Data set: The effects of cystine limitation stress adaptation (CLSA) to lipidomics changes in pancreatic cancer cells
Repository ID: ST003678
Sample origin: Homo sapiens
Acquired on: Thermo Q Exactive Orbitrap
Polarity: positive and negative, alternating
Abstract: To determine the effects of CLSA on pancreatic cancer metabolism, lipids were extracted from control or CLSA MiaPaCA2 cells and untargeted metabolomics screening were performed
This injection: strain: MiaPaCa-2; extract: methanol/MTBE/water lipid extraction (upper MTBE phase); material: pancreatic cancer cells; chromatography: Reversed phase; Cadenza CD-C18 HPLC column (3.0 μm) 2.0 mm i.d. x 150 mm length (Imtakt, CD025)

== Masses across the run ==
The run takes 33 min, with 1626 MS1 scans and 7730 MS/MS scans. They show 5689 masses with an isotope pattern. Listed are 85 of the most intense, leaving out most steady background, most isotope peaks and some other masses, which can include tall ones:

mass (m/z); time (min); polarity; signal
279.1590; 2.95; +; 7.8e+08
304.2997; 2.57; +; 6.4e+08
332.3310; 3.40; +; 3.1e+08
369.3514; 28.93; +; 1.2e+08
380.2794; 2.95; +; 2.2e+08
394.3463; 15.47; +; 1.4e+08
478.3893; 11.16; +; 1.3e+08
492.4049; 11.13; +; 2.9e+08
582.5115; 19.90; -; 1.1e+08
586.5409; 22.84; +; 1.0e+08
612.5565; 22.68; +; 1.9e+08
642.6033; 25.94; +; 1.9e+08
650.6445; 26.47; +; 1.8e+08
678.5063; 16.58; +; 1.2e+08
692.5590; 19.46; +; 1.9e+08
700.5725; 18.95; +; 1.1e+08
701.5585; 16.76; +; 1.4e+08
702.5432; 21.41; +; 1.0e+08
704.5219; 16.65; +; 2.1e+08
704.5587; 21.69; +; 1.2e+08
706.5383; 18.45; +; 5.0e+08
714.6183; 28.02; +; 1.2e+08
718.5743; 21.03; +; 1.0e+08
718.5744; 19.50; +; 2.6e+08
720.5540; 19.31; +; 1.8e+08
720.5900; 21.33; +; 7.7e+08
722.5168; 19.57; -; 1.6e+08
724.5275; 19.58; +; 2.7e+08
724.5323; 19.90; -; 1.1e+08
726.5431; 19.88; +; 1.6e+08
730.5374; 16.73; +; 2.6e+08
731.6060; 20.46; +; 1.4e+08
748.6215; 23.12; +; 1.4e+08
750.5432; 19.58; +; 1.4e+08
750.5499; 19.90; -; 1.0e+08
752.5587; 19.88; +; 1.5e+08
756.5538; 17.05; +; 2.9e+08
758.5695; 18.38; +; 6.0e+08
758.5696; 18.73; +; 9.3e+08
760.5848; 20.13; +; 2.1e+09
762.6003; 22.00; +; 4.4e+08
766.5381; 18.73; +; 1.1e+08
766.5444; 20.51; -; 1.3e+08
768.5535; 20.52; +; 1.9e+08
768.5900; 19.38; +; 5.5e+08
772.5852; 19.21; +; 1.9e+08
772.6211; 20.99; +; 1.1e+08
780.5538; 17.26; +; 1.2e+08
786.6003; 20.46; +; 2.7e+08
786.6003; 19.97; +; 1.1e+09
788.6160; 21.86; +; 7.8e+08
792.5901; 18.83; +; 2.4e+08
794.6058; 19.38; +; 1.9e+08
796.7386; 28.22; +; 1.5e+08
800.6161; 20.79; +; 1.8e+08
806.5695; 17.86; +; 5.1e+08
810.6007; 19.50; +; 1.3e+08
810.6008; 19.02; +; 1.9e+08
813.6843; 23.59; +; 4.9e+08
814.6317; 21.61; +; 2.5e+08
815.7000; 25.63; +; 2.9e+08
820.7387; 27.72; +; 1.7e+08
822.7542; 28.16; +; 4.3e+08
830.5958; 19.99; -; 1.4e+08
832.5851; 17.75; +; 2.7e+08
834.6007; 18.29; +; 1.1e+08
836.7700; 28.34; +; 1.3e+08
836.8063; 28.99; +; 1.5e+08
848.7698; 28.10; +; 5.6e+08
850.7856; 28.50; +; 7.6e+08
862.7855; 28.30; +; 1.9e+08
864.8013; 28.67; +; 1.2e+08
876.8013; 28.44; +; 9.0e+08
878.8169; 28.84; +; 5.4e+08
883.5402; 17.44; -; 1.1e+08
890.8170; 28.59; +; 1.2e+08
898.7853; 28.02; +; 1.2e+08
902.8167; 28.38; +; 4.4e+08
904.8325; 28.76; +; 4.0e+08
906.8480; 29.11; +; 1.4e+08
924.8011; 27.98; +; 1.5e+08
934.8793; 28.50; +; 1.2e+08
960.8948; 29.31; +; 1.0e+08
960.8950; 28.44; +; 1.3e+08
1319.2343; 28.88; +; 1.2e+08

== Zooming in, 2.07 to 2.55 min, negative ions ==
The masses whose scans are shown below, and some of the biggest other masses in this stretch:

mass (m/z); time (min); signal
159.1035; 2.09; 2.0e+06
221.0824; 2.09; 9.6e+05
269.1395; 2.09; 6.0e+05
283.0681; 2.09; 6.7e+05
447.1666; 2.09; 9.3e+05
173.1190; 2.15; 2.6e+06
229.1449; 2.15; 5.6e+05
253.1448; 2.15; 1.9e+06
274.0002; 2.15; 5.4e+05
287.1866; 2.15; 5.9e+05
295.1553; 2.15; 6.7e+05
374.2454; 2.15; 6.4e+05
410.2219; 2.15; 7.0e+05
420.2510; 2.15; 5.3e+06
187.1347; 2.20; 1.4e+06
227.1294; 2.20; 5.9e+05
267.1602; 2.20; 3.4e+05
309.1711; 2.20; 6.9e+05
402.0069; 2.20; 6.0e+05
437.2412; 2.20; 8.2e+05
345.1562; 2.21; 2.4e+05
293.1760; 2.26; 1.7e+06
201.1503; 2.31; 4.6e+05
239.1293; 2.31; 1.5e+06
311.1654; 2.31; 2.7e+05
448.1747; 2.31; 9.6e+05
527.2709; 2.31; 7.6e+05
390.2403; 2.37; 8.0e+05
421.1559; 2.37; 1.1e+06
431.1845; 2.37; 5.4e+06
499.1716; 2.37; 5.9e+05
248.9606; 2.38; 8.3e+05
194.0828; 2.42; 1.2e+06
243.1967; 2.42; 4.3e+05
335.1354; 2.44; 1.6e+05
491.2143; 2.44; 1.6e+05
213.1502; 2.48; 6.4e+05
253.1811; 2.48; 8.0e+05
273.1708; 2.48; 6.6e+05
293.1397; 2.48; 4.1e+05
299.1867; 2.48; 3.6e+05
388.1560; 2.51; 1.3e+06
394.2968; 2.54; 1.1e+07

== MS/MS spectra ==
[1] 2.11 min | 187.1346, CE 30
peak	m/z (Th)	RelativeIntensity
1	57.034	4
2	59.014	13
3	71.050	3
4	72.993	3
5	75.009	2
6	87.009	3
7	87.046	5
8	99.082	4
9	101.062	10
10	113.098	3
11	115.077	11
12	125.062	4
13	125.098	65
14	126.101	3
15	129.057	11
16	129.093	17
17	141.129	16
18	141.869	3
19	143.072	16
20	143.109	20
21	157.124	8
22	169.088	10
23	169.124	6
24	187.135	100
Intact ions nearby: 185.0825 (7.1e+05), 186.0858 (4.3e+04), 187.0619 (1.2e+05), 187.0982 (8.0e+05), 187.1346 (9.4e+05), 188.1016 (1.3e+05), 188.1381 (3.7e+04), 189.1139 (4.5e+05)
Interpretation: The ion is C10H19O3-. Estimated probability 0.90.
Fragment ions: m/z 57.034 C3H5O-; m/z 59.014 C2H3O2-; m/z 71.050 C4H7O-; m/z 87.009 C3H3O3-; m/z 87.046 C4H7O2-; m/z 99.082 C6H11O- (loss of C4H8O2); m/z 101.062 C5H9O2- (loss of C5H10O); m/z 113.098 C7H13O- (loss of C3H6O2); m/z 115.077 C6H11O2- (loss of C4H8O); m/z 125.062 C7H9O2-; m/z 125.098 C8H13O- (loss of C2H6O2); m/z 129.057 C6H9O3- (loss of C4H10); m/z 129.093 C7H13O2- (loss of C3H6O); m/z 141.129 C9H17O- (loss of CH2O2); m/z 143.072 C7H11O3- (loss of C3H8); m/z 143.109 C8H15O2- (loss of C2H4O); m/z 157.124 C9H17O2- (loss of CH2O); m/z 169.124 C10H17O2- (loss of H2O); m/z 187.135 C10H19O3- precursor

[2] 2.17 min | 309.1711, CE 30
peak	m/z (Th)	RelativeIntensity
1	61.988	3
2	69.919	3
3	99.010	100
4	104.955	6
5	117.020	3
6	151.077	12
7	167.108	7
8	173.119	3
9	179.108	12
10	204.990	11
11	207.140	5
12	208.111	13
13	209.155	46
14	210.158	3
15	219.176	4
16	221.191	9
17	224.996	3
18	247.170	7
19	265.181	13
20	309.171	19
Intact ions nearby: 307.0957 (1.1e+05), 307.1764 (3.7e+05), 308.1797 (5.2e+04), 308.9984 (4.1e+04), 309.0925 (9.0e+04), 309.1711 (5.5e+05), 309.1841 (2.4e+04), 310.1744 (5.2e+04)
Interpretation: The ion is C17H25O5-. Estimated probability 1.00.
Fragment ions: m/z 99.010 C4H3O3-; m/z 151.077 C9H11O2-; m/z 167.108 C10H15O2-; m/z 179.108 C11H15O2-; m/z 207.140 C13H19O2-; m/z 208.111 C12H16O3-•; m/z 209.155 C13H21O2-; m/z 221.191 C15H25O- (loss of C2O4); m/z 247.170 C16H23O2- (loss of CH2O3); m/z 265.181 C16H25O3- (loss of CO2); m/z 309.171 C17H25O5- precursor

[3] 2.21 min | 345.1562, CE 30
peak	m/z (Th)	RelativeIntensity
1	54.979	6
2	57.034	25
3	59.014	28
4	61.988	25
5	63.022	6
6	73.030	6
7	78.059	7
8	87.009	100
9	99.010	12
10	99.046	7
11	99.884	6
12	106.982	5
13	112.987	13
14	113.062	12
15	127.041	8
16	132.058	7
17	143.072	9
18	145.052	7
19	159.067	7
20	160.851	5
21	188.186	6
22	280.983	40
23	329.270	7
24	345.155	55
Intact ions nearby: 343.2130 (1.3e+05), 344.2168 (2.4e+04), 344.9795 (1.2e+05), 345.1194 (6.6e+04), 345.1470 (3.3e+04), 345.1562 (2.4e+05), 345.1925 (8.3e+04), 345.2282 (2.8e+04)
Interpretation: Ion formula probably C16H25O8-. This ion alone may not settle the call. Estimated probability 0.74. The spectrum may be mixed.
Fragment ions: m/z 57.034 C3H5O-; m/z 59.014 C2H3O2-; m/z 73.030 C3H5O2-; m/z 87.009 C3H3O3-; m/z 99.010 C4H3O3-; m/z 127.041 C6H7O3-; m/z 143.072 C7H11O3-; m/z 145.052 C6H9O4-; m/z 159.067 C7H11O4-; m/z 345.155 C16H25O8- precursor

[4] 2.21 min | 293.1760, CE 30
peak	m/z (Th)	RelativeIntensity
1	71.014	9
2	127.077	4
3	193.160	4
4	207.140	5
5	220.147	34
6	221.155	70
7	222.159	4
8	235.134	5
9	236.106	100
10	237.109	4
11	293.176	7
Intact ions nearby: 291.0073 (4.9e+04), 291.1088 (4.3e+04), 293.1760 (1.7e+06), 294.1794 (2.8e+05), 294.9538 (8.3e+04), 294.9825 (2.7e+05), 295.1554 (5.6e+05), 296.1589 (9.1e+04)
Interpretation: Putatively 6-Gingerol (C17H26O4, [M-H]-): CCCCCC(O)CC(=O)CCc1ccc(O)c(OC)c1.
Fragment ions: m/z 71.014 C3H3O2-; m/z 127.077 C7H11O2-; m/z 193.160 C13H21O-; m/z 207.140 C13H19O2- (loss of C4H6O2); m/z 220.147 C14H20O2-•; m/z 221.155 C14H21O2- (loss of C3H4O2); m/z 235.134 C14H19O3- (loss of C3H6O); m/z 236.106 C13H16O4-•; m/z 293.176 C17H25O4- precursor

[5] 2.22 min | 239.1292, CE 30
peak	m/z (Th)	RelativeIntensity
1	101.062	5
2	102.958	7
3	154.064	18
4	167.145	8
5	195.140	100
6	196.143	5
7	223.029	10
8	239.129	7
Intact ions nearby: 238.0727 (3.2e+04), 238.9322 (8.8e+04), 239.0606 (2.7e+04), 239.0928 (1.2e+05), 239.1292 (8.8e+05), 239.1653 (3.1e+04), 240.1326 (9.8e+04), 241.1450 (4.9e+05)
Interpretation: Ion C13H19O4-, likely [M-H]- of C13H20O4; structure open. Estimated probability 0.97.
Structure candidates for C13H20O4 [M-H]-, most likely first: CC(C)CC(=O)C1=C(O)C(CC(C)C)OC1=O: 7%; CC(C)(C)C(=O)C1(O)OC(=O)C=C1C(C)(C)C (in silico): 7%; not listed: 86%
Fragment ions: m/z 101.062 C5H9O2-; m/z 154.064 C8H10O3-•; m/z 167.145 C11H19O- (loss of C2O3); m/z 195.140 C12H19O2- (loss of CO2); m/z 239.129 C13H19O4- precursor

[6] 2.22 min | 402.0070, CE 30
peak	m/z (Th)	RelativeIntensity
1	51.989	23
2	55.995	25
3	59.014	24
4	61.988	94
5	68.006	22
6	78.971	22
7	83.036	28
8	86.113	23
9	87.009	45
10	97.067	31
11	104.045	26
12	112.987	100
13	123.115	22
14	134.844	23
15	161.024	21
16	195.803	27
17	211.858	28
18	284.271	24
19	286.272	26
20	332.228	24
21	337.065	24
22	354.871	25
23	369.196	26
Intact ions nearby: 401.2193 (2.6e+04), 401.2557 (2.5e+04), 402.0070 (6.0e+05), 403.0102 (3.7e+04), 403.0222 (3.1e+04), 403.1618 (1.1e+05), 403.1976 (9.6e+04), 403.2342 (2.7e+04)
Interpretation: Fragments with one fitting formula: 87.009 C3H3O3-, 59.014 C2H3O2-.

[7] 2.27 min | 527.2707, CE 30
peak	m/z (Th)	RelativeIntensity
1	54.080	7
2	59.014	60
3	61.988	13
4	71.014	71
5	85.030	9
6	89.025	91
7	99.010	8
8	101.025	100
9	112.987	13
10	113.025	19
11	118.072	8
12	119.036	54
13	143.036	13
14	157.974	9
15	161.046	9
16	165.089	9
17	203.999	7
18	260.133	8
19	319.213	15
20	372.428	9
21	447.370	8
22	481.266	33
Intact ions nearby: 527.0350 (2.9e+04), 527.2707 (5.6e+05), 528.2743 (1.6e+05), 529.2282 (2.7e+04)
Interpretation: The ion is C23H43O13-. Estimated probability 0.99.
Fragment ions: m/z 59.014 C2H3O2-; m/z 71.014 C3H3O2-; m/z 85.030 C4H5O2-; m/z 89.025 C3H5O3-; m/z 101.025 C4H5O3-; m/z 113.025 C5H5O3-; m/z 119.036 C4H7O4-; m/z 143.036 C6H7O4-; m/z 161.046 C6H9O5-; m/z 319.213 C16H31O6-; m/z 481.266 C22H41O11- (loss of CH2O2)

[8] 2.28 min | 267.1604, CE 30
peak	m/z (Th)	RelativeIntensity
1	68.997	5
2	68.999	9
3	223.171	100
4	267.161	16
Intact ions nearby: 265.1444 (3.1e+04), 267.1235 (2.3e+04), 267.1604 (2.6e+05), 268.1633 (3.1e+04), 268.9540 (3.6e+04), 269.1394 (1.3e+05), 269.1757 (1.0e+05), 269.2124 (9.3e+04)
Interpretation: Ion formula probably C15H23O4-. This scan alone may not settle the call. Estimated probability 0.89.
Fragment ions: m/z 68.997 C3HO2-; m/z 223.171 C14H23O2- (loss of CO2); m/z 267.161 C15H23O4- precursor

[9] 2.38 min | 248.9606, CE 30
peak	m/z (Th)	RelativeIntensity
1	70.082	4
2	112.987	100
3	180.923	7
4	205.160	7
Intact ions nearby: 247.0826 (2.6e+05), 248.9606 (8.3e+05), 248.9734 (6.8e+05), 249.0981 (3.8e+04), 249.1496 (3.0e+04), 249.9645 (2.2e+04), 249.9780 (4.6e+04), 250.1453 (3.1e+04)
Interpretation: Likely inorganic or metal-containing ion. Estimated probability 0.65.

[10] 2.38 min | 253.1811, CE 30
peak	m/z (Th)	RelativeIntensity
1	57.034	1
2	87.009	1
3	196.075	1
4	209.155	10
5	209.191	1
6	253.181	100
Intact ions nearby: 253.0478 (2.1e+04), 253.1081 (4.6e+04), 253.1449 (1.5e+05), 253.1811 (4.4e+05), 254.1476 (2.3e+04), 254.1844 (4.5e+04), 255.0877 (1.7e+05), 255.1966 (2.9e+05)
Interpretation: The ion is C15H25O3-. Estimated probability 1.00.
Fragment ions: m/z 57.034 C3H5O-; m/z 87.009 C3H3O3-; m/z 209.155 C13H21O2- (loss of C2H4O); m/z 209.191 C14H25O- (loss of CO2); m/z 253.181 C15H25O3- precursor

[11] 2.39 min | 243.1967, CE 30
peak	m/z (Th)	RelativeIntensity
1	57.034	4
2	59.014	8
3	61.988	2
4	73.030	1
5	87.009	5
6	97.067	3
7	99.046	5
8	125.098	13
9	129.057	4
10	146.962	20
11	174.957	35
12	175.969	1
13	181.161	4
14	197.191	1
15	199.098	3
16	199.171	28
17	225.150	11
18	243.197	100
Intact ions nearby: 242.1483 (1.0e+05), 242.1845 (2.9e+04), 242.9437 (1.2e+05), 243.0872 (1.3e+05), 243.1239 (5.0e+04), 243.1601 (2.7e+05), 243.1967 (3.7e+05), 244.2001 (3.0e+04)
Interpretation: Ion formula probably C14H27O3-. Estimated probability 0.80. The spectrum may be mixed.
Fragment ions: m/z 57.034 C3H5O-; m/z 59.014 C2H3O2-; m/z 87.009 C3H3O3-; m/z 97.067 C6H9O-; m/z 99.046 C5H7O2-; m/z 125.098 C8H13O-; m/z 129.057 C6H9O3-; m/z 181.161 C12H21O- (loss of C2H6O2); m/z 199.171 C12H23O2- (loss of C2H4O); m/z 243.197 C14H27O3- precursor

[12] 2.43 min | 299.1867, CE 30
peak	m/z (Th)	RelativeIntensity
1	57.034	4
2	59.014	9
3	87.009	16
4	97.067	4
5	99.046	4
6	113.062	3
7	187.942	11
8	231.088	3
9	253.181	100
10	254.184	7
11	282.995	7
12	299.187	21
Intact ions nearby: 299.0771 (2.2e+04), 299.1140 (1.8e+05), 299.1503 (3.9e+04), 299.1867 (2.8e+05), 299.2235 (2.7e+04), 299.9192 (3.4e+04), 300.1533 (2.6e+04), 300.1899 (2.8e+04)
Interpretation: The ion is C16H27O5-. Estimated probability 0.99.
Fragment ions: m/z 59.014 C2H3O2-; m/z 87.009 C3H3O3-; m/z 253.181 C15H25O3- (loss of CH2O2); m/z 299.187 C16H27O5- precursor

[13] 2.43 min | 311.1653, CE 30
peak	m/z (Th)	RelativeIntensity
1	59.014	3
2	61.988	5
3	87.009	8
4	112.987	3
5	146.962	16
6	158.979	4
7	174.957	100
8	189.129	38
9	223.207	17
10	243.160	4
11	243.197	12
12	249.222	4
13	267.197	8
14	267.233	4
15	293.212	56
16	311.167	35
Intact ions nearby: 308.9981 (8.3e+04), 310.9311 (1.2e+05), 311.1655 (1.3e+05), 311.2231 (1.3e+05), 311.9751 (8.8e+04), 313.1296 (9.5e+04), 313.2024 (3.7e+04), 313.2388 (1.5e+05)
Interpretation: Ion formula probably C20H23O3-. Much of the strong signal is not assigned to this ion. The spectrum may be mixed.

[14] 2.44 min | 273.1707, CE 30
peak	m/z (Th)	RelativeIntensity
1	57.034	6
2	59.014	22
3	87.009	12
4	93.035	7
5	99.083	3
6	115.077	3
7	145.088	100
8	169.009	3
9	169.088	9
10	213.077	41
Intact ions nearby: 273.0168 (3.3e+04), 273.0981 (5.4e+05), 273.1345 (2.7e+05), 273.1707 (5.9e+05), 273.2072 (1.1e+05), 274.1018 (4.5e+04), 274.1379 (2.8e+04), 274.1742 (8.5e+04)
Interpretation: The ion is C14H25O5-. Estimated probability 0.98.
Fragment ions: m/z 57.034 C3H5O-; m/z 59.014 C2H3O2-; m/z 87.009 C3H3O3-; m/z 93.035 C6H5O-; m/z 145.088 C7H13O3-; m/z 169.088 C9H13O3-

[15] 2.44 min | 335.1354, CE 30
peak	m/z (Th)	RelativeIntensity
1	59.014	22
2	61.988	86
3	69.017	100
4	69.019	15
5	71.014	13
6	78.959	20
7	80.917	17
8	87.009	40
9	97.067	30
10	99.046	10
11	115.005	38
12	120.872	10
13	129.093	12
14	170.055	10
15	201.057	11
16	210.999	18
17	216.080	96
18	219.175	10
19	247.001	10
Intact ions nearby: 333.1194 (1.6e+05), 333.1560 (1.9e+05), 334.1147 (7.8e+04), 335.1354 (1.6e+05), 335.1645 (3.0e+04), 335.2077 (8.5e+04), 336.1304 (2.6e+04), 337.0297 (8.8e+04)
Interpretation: Ion formula probably C14H23O9-. This ion alone may not settle the call.

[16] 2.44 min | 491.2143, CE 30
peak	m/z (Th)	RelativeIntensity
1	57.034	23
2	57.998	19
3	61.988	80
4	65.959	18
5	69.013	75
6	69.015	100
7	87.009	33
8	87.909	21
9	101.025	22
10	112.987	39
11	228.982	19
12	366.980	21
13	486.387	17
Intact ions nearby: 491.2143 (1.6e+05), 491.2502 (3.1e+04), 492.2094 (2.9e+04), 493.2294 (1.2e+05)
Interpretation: Fragments with one fitting formula: 87.009 C3H3O3-, 57.034 C3H5O-.

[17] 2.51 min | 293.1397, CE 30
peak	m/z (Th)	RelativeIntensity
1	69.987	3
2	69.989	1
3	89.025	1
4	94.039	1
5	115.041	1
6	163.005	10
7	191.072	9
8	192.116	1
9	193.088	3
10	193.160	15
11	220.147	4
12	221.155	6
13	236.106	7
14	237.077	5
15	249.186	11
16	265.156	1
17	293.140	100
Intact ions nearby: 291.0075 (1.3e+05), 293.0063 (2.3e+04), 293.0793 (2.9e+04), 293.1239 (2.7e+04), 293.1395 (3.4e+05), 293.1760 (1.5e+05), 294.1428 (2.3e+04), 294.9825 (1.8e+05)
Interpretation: Ion formula probably C16H21O5-. Estimated probability 0.57.
Fragment ions: m/z 89.025 C3H5O3-; m/z 191.072 C11H11O3-; m/z 193.088 C11H13O3-; m/z 193.160 C13H21O- (loss of C3O4); m/z 220.147 C14H20O2-•; m/z 221.155 C14H21O2- (loss of C2O3); m/z 236.106 C13H16O4-•; m/z 237.077 C12H13O5- (loss of C4H8); m/z 293.140 C16H21O5- precursor

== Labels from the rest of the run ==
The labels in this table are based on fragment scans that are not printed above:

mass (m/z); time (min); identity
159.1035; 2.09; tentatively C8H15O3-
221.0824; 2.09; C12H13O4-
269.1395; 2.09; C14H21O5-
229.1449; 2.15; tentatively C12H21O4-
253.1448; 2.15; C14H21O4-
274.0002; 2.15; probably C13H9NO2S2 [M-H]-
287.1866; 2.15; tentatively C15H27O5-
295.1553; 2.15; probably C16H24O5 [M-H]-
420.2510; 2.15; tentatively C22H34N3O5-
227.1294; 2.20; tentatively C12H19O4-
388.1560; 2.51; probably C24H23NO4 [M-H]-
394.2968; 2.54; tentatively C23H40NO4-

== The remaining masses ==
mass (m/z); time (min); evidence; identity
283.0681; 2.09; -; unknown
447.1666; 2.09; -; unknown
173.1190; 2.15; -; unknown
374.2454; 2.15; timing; probably [M-H]- of the molecule that gives 420.2510 (tentatively C21H33N3O3)
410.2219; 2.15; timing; probably [M+Cl]- of the molecule that gives 420.2510 (tentatively C21H33N3O3)
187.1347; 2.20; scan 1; C10H19O3-
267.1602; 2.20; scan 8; tentatively C15H23O4-
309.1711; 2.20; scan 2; C17H25O5-
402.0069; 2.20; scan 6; unknown
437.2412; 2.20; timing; probably [M+NO3]- of the molecule that gives 420.2510 (tentatively C21H33N3O3)
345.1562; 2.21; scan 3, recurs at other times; tentatively C16H25O8- (the spectrum may be mixed) (perhaps background, or a peak's tail)
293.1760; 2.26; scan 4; putatively 6-Gingerol, C17H26O4 [M-H]-
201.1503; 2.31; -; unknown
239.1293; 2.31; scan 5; probably C13H20O4 [M-H]-
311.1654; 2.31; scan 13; tentatively C20H23O3- (the spectrum may be mixed)
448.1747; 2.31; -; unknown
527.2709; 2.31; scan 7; C23H43O13-
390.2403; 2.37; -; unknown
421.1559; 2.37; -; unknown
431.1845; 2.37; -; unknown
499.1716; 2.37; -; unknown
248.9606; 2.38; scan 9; probably an inorganic or metal-containing ion
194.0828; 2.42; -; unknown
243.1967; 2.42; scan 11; tentatively C14H27O3- (the spectrum may be mixed)
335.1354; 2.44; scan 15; tentatively C14H23O9-
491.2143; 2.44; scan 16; unknown
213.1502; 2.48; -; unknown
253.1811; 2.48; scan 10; C15H25O3-
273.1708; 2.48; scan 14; C14H25O5-
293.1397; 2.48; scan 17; tentatively C16H21O5-
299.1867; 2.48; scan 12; C16H27O5-

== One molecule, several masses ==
- At 2.15 min, 4 masses probably come from one molecule, C21H33N3O3: 420.2510 [M+HCOO]-, 374.2454 [M-H]-, 410.2219 [M+Cl]- and 437.2412 [M+NO3]-.